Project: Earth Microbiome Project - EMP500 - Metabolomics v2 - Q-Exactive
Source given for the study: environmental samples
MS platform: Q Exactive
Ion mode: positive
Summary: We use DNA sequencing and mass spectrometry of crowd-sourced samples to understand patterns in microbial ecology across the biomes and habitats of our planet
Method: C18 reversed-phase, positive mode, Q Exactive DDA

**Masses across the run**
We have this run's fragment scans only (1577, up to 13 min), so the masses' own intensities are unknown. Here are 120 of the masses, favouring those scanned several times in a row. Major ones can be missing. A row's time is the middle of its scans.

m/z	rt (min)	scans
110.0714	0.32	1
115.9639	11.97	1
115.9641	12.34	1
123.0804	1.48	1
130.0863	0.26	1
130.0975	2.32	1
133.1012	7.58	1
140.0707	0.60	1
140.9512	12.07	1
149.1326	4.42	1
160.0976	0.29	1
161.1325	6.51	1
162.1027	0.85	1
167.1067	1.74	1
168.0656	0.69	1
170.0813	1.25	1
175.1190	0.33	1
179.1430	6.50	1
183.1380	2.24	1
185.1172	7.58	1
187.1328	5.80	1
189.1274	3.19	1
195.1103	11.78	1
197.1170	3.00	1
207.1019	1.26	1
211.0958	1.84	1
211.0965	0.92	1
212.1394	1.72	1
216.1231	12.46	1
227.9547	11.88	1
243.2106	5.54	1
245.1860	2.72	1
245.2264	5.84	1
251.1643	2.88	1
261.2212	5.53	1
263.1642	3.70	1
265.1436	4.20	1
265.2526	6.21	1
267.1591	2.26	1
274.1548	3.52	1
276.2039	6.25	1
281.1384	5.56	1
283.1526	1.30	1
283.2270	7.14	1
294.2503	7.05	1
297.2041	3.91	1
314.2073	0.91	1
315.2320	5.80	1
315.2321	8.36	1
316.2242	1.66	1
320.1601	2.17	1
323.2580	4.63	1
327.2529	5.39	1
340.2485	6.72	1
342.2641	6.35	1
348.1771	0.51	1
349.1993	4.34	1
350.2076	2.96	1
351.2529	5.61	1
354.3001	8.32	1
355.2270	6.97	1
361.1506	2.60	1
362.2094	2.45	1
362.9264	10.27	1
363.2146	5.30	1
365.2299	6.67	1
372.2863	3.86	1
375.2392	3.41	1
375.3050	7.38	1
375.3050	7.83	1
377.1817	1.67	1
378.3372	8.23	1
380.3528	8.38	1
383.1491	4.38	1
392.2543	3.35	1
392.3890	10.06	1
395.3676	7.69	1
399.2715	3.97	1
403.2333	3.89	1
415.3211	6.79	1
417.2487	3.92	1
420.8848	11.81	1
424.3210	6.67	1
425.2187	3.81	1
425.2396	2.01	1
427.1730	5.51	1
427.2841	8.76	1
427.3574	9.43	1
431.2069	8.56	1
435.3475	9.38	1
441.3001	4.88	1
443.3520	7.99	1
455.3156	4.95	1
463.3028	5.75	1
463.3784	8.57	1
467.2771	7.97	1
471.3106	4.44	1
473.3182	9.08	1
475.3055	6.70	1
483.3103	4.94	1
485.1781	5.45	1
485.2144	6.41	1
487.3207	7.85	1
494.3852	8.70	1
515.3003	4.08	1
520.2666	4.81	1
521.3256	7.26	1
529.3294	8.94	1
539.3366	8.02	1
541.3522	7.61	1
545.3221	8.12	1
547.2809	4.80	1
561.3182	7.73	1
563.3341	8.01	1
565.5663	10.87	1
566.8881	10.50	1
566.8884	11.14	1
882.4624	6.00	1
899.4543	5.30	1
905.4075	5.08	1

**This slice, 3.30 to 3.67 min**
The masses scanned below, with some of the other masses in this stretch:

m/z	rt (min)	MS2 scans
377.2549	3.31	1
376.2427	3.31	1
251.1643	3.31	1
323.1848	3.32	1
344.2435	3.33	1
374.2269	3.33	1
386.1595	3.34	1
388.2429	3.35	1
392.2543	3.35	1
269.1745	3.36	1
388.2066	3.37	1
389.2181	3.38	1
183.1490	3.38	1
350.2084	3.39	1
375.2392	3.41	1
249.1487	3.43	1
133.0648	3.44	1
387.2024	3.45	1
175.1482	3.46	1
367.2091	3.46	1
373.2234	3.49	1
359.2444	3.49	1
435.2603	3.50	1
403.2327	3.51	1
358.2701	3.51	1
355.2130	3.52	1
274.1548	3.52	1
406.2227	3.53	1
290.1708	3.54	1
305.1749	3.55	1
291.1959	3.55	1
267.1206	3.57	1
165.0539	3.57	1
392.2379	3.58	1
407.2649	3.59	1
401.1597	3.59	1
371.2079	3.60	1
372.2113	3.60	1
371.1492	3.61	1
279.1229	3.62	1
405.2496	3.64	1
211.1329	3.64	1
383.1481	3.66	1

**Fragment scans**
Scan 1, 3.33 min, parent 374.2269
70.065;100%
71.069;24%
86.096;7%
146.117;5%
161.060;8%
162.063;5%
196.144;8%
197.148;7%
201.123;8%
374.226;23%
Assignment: Ion formula probably C20H29N4O3+. What was isolated is the M+1 isotope of that ion.

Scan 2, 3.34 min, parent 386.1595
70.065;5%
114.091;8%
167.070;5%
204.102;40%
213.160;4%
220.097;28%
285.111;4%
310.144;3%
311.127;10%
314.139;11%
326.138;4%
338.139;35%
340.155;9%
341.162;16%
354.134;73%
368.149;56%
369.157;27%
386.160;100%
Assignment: The ion is C21H24NO6+.
Fragment ions: 70.065: C4H8N+ | 114.091: C6H12NO+ | 167.070: C9H11O3+ | 204.102: C12H14NO2+ | 220.097: C12H14NO3+ | 310.144: C19H20NO3+ | 311.127: C19H19O4+ | 314.139: C18H20NO4+ | 326.138: C19H20NO4+ | 338.139: C20H20NO4+ | 340.155: C20H22NO4+ | 341.162: C20H23NO4+• | 354.134: C20H20NO5+ | 368.149: C21H22NO5+ | 369.157: C21H23NO5+• | 386.160: C21H24NO6+ precursor

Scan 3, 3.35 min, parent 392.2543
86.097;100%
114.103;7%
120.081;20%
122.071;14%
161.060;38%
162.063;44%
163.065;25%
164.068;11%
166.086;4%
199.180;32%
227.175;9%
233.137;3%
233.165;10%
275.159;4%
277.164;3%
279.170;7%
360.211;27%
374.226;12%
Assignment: Ion formula probably C21H34N3O4+.
Ranked candidates for C21H33N3O4 [M+H]+: Leu-Leu-Phe, CC(C)CC(N)C(=O)NC(CC(C)C)C(=O)NC(Cc1ccccc1)C(=O)O (0.22) | Leu-Ile-Phe, CCC(C)C(NC(=O)C(N)CC(C)C)C(=O)NC(Cc1ccccc1)C(=O)O (0.08) | Leu-Phe-Leu, CC(C)CC(N)C(=O)NC(Cc1ccccc1)C(=O)NC(CC(C)C)C(=O)O (0.06) | Ile-Leu-Phe, CCC(C)C(N)C(=O)NC(CC(C)C)C(=O)NC(Cc1ccccc1)C(=O)O (0.05) | Ile-Ile-Phe, CCC(C)C(N)C(=O)NC(C(=O)NC(Cc1ccccc1)C(=O)O)C(C)CC (0.04) | not listed (0.55)
Fragment ions: 86.097: C5H12N+ | 114.103: C5H12N3+ | 120.081: C8H10N+ | 122.071: C6H8N3+ | 161.060: C10H9O2+ | 199.180: C11H23N2O+ | 227.175: C12H23N2O2+ | 233.165: C14H21N2O+ | 279.170: C15H23N2O3+

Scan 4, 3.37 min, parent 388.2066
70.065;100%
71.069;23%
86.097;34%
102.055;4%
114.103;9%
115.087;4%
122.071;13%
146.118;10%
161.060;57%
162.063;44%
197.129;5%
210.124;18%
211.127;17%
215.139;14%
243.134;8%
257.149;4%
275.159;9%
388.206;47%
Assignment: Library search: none. No formula scored well. By mass alone: 146.118 C7H16NO2+, 122.071 C6H8N3+, 114.103 C5H12N3+, 86.097 C5H12N+, 70.065 C4H8N+.

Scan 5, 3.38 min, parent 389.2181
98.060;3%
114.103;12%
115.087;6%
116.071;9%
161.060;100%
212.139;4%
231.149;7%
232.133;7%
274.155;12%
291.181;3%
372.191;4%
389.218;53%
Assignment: Ion C20H29N4O4+, likely [M+H]+ of C20H28N4O4; structure open.
Fragment ions: 114.103: C5H12N3+ | 115.087: C5H11N2O+ | 116.071: C5H10NO2+ | 161.060: C10H9O2+ | 212.139: C10H18N3O2+ | 231.149: C14H19N2O+ | 232.133: C14H18NO2+ | 274.155: C15H20N3O2+ | 389.218: C20H29N4O4+ precursor

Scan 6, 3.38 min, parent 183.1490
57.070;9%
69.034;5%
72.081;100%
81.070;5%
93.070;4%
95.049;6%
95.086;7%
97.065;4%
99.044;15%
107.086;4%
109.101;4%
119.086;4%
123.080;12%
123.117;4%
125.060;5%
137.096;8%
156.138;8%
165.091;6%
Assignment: Ion C10H19N2O+, likely [M+H]+ of C10H18N2O; structure open.
Fragment ions: 57.070: C4H9+ | 69.034: C4H5O+ | 72.081: C4H10N+ | 81.070: C6H9+ | 93.070: C7H9+ | 95.049: C6H7O+ | 95.086: C7H11+ | 97.065: C6H9O+ | 119.086: C9H11+ | 123.080: C8H11O+ | 123.117: C9H15+ | 137.096: C9H13O+ | 156.138: C9H18NO+

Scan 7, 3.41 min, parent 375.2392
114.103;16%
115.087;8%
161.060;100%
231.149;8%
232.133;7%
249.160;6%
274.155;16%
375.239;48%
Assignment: Ion C20H31N4O3+, likely [M+H]+ of C20H30N4O3; structure open. Likely class: Cinnamic acids and derivatives.
Ranked candidates for C20H30N4O3 [M+H]+: COc1ccc(C=CC(=O)NCCCCNC(=N)NCC2OC2(C)C)cc1 (in silico) (0.12) | COc1ccc(C=CC(=O)NCCCCNC(=N)NCC=C(C)CO)cc1 (in silico) (0.03) | not listed (0.85)
Fragment ions: 114.103: C5H12N3+ | 115.087: C5H11N2O+ | 161.060: C10H9O2+ | 231.149: C14H19N2O+ | 232.133: C14H18NO2+ | 249.160: C14H21N2O2+ | 274.155: C15H20N3O2+ | 375.239: C20H31N4O3+ precursor

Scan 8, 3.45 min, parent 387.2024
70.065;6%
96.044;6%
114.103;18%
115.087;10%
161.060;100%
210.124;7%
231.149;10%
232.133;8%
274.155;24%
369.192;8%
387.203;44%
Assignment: Formula C20H26N4O4 ([M+H]+), rings plus double bonds: 10. No structure assigned.
Fragment ions: 70.065: C4H8N+ | 96.044: C5H6NO+ | 114.103: C5H12N3+ | 115.087: C5H11N2O+ | 161.060: C10H9O2+ | 210.124: C10H16N3O2+ | 231.149: C14H19N2O+ | 232.133: C14H18NO2+ | 274.155: C15H20N3O2+ | 369.192: C20H25N4O3+ | 387.203: C20H27N4O4+ precursor

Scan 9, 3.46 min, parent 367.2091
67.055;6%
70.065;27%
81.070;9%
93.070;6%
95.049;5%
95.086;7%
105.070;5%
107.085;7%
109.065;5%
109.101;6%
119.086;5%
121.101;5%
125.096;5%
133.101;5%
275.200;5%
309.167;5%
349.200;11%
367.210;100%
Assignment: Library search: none. No formula scored well. By mass alone: 125.096 C8H13O+, 119.086 C9H11+, 109.101 C8H13+, 109.065 C7H9O+, 107.085 C8H11+, 105.070 C8H9+, 95.086 C7H11+, 95.049 C6H7O+, 93.070 C7H9+, 81.070 C6H9+, 70.065 C4H8N+, 67.055 C5H7+.

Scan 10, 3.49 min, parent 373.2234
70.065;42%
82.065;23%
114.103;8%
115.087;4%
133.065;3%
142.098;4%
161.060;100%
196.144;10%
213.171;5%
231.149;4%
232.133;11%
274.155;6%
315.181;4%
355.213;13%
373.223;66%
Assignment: Ion C20H29N4O3+, likely [M+H]+ of C20H28N4O3; structure open.
Fragment ions: 70.065: C4H8N+ | 82.065: C5H8N+ | 114.103: C5H12N3+ | 142.098: C6H12N3O+ | 161.060: C10H9O2+ | 196.144: C10H18N3O+ | 213.171: C10H21N4O+ | 232.133: C14H18NO2+ | 274.155: C15H20N3O2+ | 315.181: C17H23N4O2+ | 355.213: C20H27N4O2+ | 373.223: C20H29N4O3+ precursor

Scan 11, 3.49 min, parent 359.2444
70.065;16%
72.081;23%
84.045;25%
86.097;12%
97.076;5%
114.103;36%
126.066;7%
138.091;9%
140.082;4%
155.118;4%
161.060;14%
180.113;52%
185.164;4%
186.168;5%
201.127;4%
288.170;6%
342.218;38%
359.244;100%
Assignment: Ion formula probably C20H31N4O2+.
Fragment ions: 70.065: C4H8N+ | 72.081: C4H10N+ | 84.045: C4H6NO+ | 86.097: C5H12N+ | 97.076: C5H9N2+ | 114.103: C5H12N3+ | 126.066: C5H8N3O+ | 138.091: C8H12NO+ | 140.082: C6H10N3O+ | 155.118: C8H15N2O+ | 161.060: C10H9O2+ | 180.113: C9H14N3O+ | 185.164: C10H21N2O+ | 201.127: C14H17O+ | 288.170: C16H22N3O2+ | 342.218: C20H28N3O2+ | 359.244: C20H31N4O2+ precursor

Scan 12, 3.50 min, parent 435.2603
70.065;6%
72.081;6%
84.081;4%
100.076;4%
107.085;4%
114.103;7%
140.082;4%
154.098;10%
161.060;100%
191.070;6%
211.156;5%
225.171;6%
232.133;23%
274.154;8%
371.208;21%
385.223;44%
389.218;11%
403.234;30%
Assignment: Ion C22H35N4O5+, likely [M+H]+ of C22H34N4O5; structure open.
Fragment ions: 70.065: C4H8N+ | 72.081: C4H10N+ | 84.081: C5H10N+ | 114.103: C5H12N3+ | 140.082: C6H10N3O+ | 154.098: C7H12N3O+ | 161.060: C10H9O2+ | 191.070: C11H11O3+ | 211.156: C10H19N4O+ | 225.171: C11H21N4O+ | 232.133: C14H18NO2+ | 274.154: C15H20N3O2+ | 371.208: C20H27N4O3+ | 385.223: C21H29N4O3+ | 389.218: C20H29N4O4+ | 403.234: C21H31N4O4+

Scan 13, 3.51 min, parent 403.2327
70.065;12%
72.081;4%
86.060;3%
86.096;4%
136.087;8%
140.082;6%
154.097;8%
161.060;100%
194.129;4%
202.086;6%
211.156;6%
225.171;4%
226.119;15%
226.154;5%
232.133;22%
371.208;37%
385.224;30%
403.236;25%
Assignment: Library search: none. No formula scored well. By mass alone: 154.097 C7H12N3O+, 140.082 C6H10N3O+, 136.087 C7H10N3+, 70.065 C4H8N+.

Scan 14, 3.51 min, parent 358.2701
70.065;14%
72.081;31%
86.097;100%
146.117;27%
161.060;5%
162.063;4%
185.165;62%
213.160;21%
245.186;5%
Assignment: Level 3: related to the [M+H]+ ion of H-Leu-Ile-OH, CCC(C)C(NC(=O)C(N)CC(C)C)C(=O)O, with +C6H11NO (+113.0841 Da). Formula C18H35N3O4, [M+H]+. The scaffold is a hypothesis.
Fragment ions: 70.065: C4H8N+ | 72.081: C4H10N+ | 86.097: C5H12N+ | 146.117: C7H16NO2+ | 185.165: C10H21N2O+ | 245.186: C12H25N2O3+

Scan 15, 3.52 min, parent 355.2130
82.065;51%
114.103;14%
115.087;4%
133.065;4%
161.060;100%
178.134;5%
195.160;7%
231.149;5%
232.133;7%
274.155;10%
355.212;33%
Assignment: Elutes with scan 10, and together they fit one molecule, C20H28N4O3, as [M+H]+ there and [M+H-H2O]+ here. That would make the ion C20H27N4O2+.
Fragment ions: 82.065: C5H8N+ | 114.103: C5H12N3+ | 133.065: C9H9O+ | 161.060: C10H9O2+ | 178.134: C10H16N3+ | 195.160: C10H19N4+ | 231.149: C14H19N2O+ | 232.133: C14H18NO2+ | 274.155: C15H20N3O2+ | 355.212: C20H27N4O2+ precursor

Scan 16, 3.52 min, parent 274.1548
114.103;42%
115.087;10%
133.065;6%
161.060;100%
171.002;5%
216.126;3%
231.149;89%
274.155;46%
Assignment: Best formula C15H19N3O2 as [M+H]+; not identified further.
Fragment ions: 114.103: C5H12N3+ | 115.087: C5H11N2O+ | 133.065: C9H9O+ | 161.060: C10H9O2+ | 231.149: C14H19N2O+ | 274.155: C15H20N3O2+ precursor

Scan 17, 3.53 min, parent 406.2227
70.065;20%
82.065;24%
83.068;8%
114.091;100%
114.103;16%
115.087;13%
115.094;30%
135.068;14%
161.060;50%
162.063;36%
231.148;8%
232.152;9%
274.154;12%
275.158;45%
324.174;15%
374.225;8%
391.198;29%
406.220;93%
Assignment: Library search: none. No formula scored well. By mass alone: 115.087 C5H11N2O+, 114.103 C5H12N3+, 114.091 C6H12NO+, 82.065 C5H8N+, 70.065 C4H8N+.

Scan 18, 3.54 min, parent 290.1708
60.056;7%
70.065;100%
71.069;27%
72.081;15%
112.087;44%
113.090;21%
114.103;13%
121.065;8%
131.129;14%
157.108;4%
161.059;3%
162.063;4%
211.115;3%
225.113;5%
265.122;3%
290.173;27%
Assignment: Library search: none. Ranked ion formulas (unconfirmed): C12H24N3O5+ 0.25. By mass alone: 131.129 C5H15N4+, 121.065 C8H9O+, 114.103 C5H12N3+, 112.087 C5H10N3+, 72.081 C4H10N+, 70.065 C4H8N+.

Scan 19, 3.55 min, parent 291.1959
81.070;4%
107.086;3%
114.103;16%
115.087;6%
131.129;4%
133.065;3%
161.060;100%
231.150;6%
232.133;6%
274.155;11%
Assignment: Likely Octinoxate, CCCCC(CC)COC(=O)C=Cc1ccc(OC)cc1 or a close isomer (C18H26O3, [M+H]+).
Ranked candidates for C18H26O3 [M+H]+: Octinoxate, CCCCC(CC)COC(=O)C=Cc1ccc(OC)cc1 (0.29) | octyl 3-(4-methoxyphenyl)prop-2-enoate, CCCCCCCCOC(=O)C=Cc1ccc(OC)cc1 (0.15) | octan-2-yl (E)-3-(4-methoxyphenyl)prop-2-enoate, CCCCCCC(C)OC(=O)C=Cc1ccc(OC)cc1 (0.04) | not listed (0.52)
Fragment ions: 161.060: C10H9O2+

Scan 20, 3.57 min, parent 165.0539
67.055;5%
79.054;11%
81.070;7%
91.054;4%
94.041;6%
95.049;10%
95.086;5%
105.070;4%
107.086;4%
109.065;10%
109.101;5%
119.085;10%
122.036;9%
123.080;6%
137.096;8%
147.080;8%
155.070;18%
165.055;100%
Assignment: The ion is C9H9O3+.
Fragment ions: 67.055: C5H7+ | 79.054: C6H7+ | 81.070: C6H9+ | 91.054: C7H7+ | 94.041: C6H6O+• | 95.049: C6H7O+ | 109.065: C7H9O+ | 122.036: C7H6O2+• | 165.055: C9H9O3+ precursor

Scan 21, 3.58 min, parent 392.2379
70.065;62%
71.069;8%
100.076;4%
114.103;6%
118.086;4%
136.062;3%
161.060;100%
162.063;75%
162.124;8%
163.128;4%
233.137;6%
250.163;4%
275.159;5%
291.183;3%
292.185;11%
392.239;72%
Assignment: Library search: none. No formula scored well. By mass alone: 162.124 C6H16N3O2+, 114.103 C5H12N3+, 70.065 C4H8N+.

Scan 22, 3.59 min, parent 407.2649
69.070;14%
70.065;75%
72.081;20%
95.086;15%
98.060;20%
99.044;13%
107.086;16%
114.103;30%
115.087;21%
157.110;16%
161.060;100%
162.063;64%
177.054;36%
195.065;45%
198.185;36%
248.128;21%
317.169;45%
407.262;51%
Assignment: Ion formula probably C21H35N4O4+. A better scan would help confirm this.
Ranked candidates for C21H34N4O4 [M+H]+: phenylalanylleucyllysine, CC(C)CC(NC(=O)C(N)Cc1ccccc1)C(=O)NC(CCCCN)C(=O)O (0.08) | FIK, CCC(C)C(NC(=O)C(N)Cc1ccccc1)C(=O)NC(CCCCN)C(=O)O (0.06) | not listed (0.86)
Fragment ions: 69.070: C5H9+ | 70.065: C4H8N+ | 72.081: C4H10N+ | 95.086: C7H11+ | 98.060: C5H8NO+ | 99.044: C5H7O2+ | 107.086: C8H11+ | 114.103: C5H12N3+ | 115.087: C5H11N2O+ | 161.060: C10H9O2+ | 177.054: C10H9O3+ | 195.065: C10H11O4+ | 198.185: C12H24NO+ | 248.128: C14H18NO3+ | 407.262: C21H35N4O4+ precursor

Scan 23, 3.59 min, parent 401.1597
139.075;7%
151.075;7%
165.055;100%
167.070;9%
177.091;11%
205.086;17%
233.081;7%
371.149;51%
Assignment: The ion is C22H25O7+.
Fragment ions: 139.075: C8H11O2+ | 151.075: C9H11O2+ | 165.055: C9H9O3+ | 167.070: C9H11O3+ | 177.091: C11H13O2+ | 205.086: C12H13O3+ | 233.081: C13H13O4+ | 371.149: C21H23O6+

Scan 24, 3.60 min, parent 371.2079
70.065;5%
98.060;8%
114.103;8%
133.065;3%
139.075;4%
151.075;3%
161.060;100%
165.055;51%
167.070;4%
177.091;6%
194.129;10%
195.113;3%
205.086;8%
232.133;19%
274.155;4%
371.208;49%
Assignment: Ion C20H27N4O3+, likely [M+H]+ of C20H26N4O3; structure open. Likely class: Cinnamic acids and derivatives.
Fragment ions: 70.065: C4H8N+ | 98.060: C5H8NO+ | 114.103: C5H12N3+ | 139.075: C8H11O2+ | 161.060: C10H9O2+ | 165.055: C9H9O3+ | 177.091: C11H13O2+ | 194.129: C10H16N3O+ | 205.086: C12H13O3+ | 232.133: C14H18NO2+ | 274.155: C15H20N3O2+ | 371.208: C20H27N4O3+ precursor

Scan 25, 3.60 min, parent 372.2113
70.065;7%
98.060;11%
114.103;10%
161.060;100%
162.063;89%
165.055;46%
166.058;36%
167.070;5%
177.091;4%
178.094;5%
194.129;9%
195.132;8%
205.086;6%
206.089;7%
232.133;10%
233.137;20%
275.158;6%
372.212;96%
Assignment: Ion C20H27N4O3+, likely [M+H]+ of C20H26N4O3; structure open. What was isolated is the M+1 isotope of that ion.

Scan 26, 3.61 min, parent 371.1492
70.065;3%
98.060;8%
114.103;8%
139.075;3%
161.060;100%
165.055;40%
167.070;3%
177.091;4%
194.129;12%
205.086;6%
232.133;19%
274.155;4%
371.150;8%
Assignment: Ion formula probably C21H23O6+. A better scan would help confirm this.
Fragment ions: 161.060: C10H9O2+ | 165.055: C9H9O3+ | 177.091: C11H13O2+ | 205.086: C12H13O3+ | 371.150: C21H23O6+ precursor

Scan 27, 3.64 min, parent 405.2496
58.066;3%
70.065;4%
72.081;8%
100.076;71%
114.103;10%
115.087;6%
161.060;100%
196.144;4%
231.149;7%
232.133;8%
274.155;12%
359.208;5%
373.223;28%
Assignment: Ion formula probably C21H33N4O4+.
Fragment ions: 70.065: C4H8N+ | 72.081: C4H10N+ | 100.076: C5H10NO+ | 114.103: C5H12N3+ | 115.087: C5H11N2O+ | 161.060: C10H9O2+ | 231.149: C14H19N2O+ | 232.133: C14H18NO2+ | 274.155: C15H20N3O2+ | 359.208: C19H27N4O3+ | 373.223: C20H29N4O3+

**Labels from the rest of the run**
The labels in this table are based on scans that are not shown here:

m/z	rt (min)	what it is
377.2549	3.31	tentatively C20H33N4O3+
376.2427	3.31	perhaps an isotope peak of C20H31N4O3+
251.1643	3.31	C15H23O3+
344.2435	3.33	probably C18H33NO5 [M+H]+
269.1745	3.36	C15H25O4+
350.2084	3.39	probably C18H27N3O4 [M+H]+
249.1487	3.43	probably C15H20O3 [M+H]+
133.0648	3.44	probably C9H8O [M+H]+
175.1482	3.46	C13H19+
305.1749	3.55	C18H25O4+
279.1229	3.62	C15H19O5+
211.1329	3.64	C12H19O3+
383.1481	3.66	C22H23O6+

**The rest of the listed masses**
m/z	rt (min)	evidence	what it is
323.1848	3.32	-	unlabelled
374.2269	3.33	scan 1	perhaps an isotope peak of C20H29N4O3+
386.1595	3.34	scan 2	C21H24NO6+
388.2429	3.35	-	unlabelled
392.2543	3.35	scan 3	tentatively C21H34N3O4+
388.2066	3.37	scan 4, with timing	probably [M+2Na-H]+ of the molecule that gives 344.2435 (C18H33NO5)
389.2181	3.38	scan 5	probably C20H28N4O4 [M+H]+
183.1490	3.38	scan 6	probably C10H18N2O [M+H]+
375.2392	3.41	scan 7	probably C20H30N4O3 [M+H]+
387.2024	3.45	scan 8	probably C20H26N4O4 [M+H]+
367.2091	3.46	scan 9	unlabelled
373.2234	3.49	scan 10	probably C20H28N4O3 [M+H]+
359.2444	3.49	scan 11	tentatively C20H31N4O2+
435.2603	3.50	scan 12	probably C22H34N4O5 [M+H]+
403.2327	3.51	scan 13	unlabelled
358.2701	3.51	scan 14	probably C18H35N3O4 [M+H]+
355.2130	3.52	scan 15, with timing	probably [M+H-H2O]+ of the molecule that gives 373.2234 (C20H28N4O3)
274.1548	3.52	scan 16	probably C15H19N3O2 [M+H]+
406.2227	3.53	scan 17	unlabelled
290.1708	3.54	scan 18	unlabelled
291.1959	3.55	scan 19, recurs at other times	likely Octinoxate or an isomer, C18H26O3 [M+H]+, usually a lab contaminant (perhaps background, or a peak's tail)
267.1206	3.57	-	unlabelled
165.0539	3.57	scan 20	C9H9O3+
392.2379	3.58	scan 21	unlabelled
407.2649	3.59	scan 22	tentatively C21H35N4O4+
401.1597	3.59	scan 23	C22H25O7+
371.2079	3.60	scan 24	probably C20H26N4O3 [M+H]+
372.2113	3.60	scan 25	perhaps an isotope peak of C20H27N4O3+
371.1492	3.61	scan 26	tentatively C21H23O6+
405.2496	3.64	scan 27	tentatively C21H33N4O4+

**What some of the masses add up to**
- At 3.33 min, 2 masses probably come from one molecule, C18H33NO5: 344.2435 [M+H]+ and 388.2066 [M+2Na-H]+.
- At 3.49 min, 2 masses probably come from one molecule, C20H28N4O3: 373.2234 [M+H]+ and 355.2130 [M+H-H2O]+.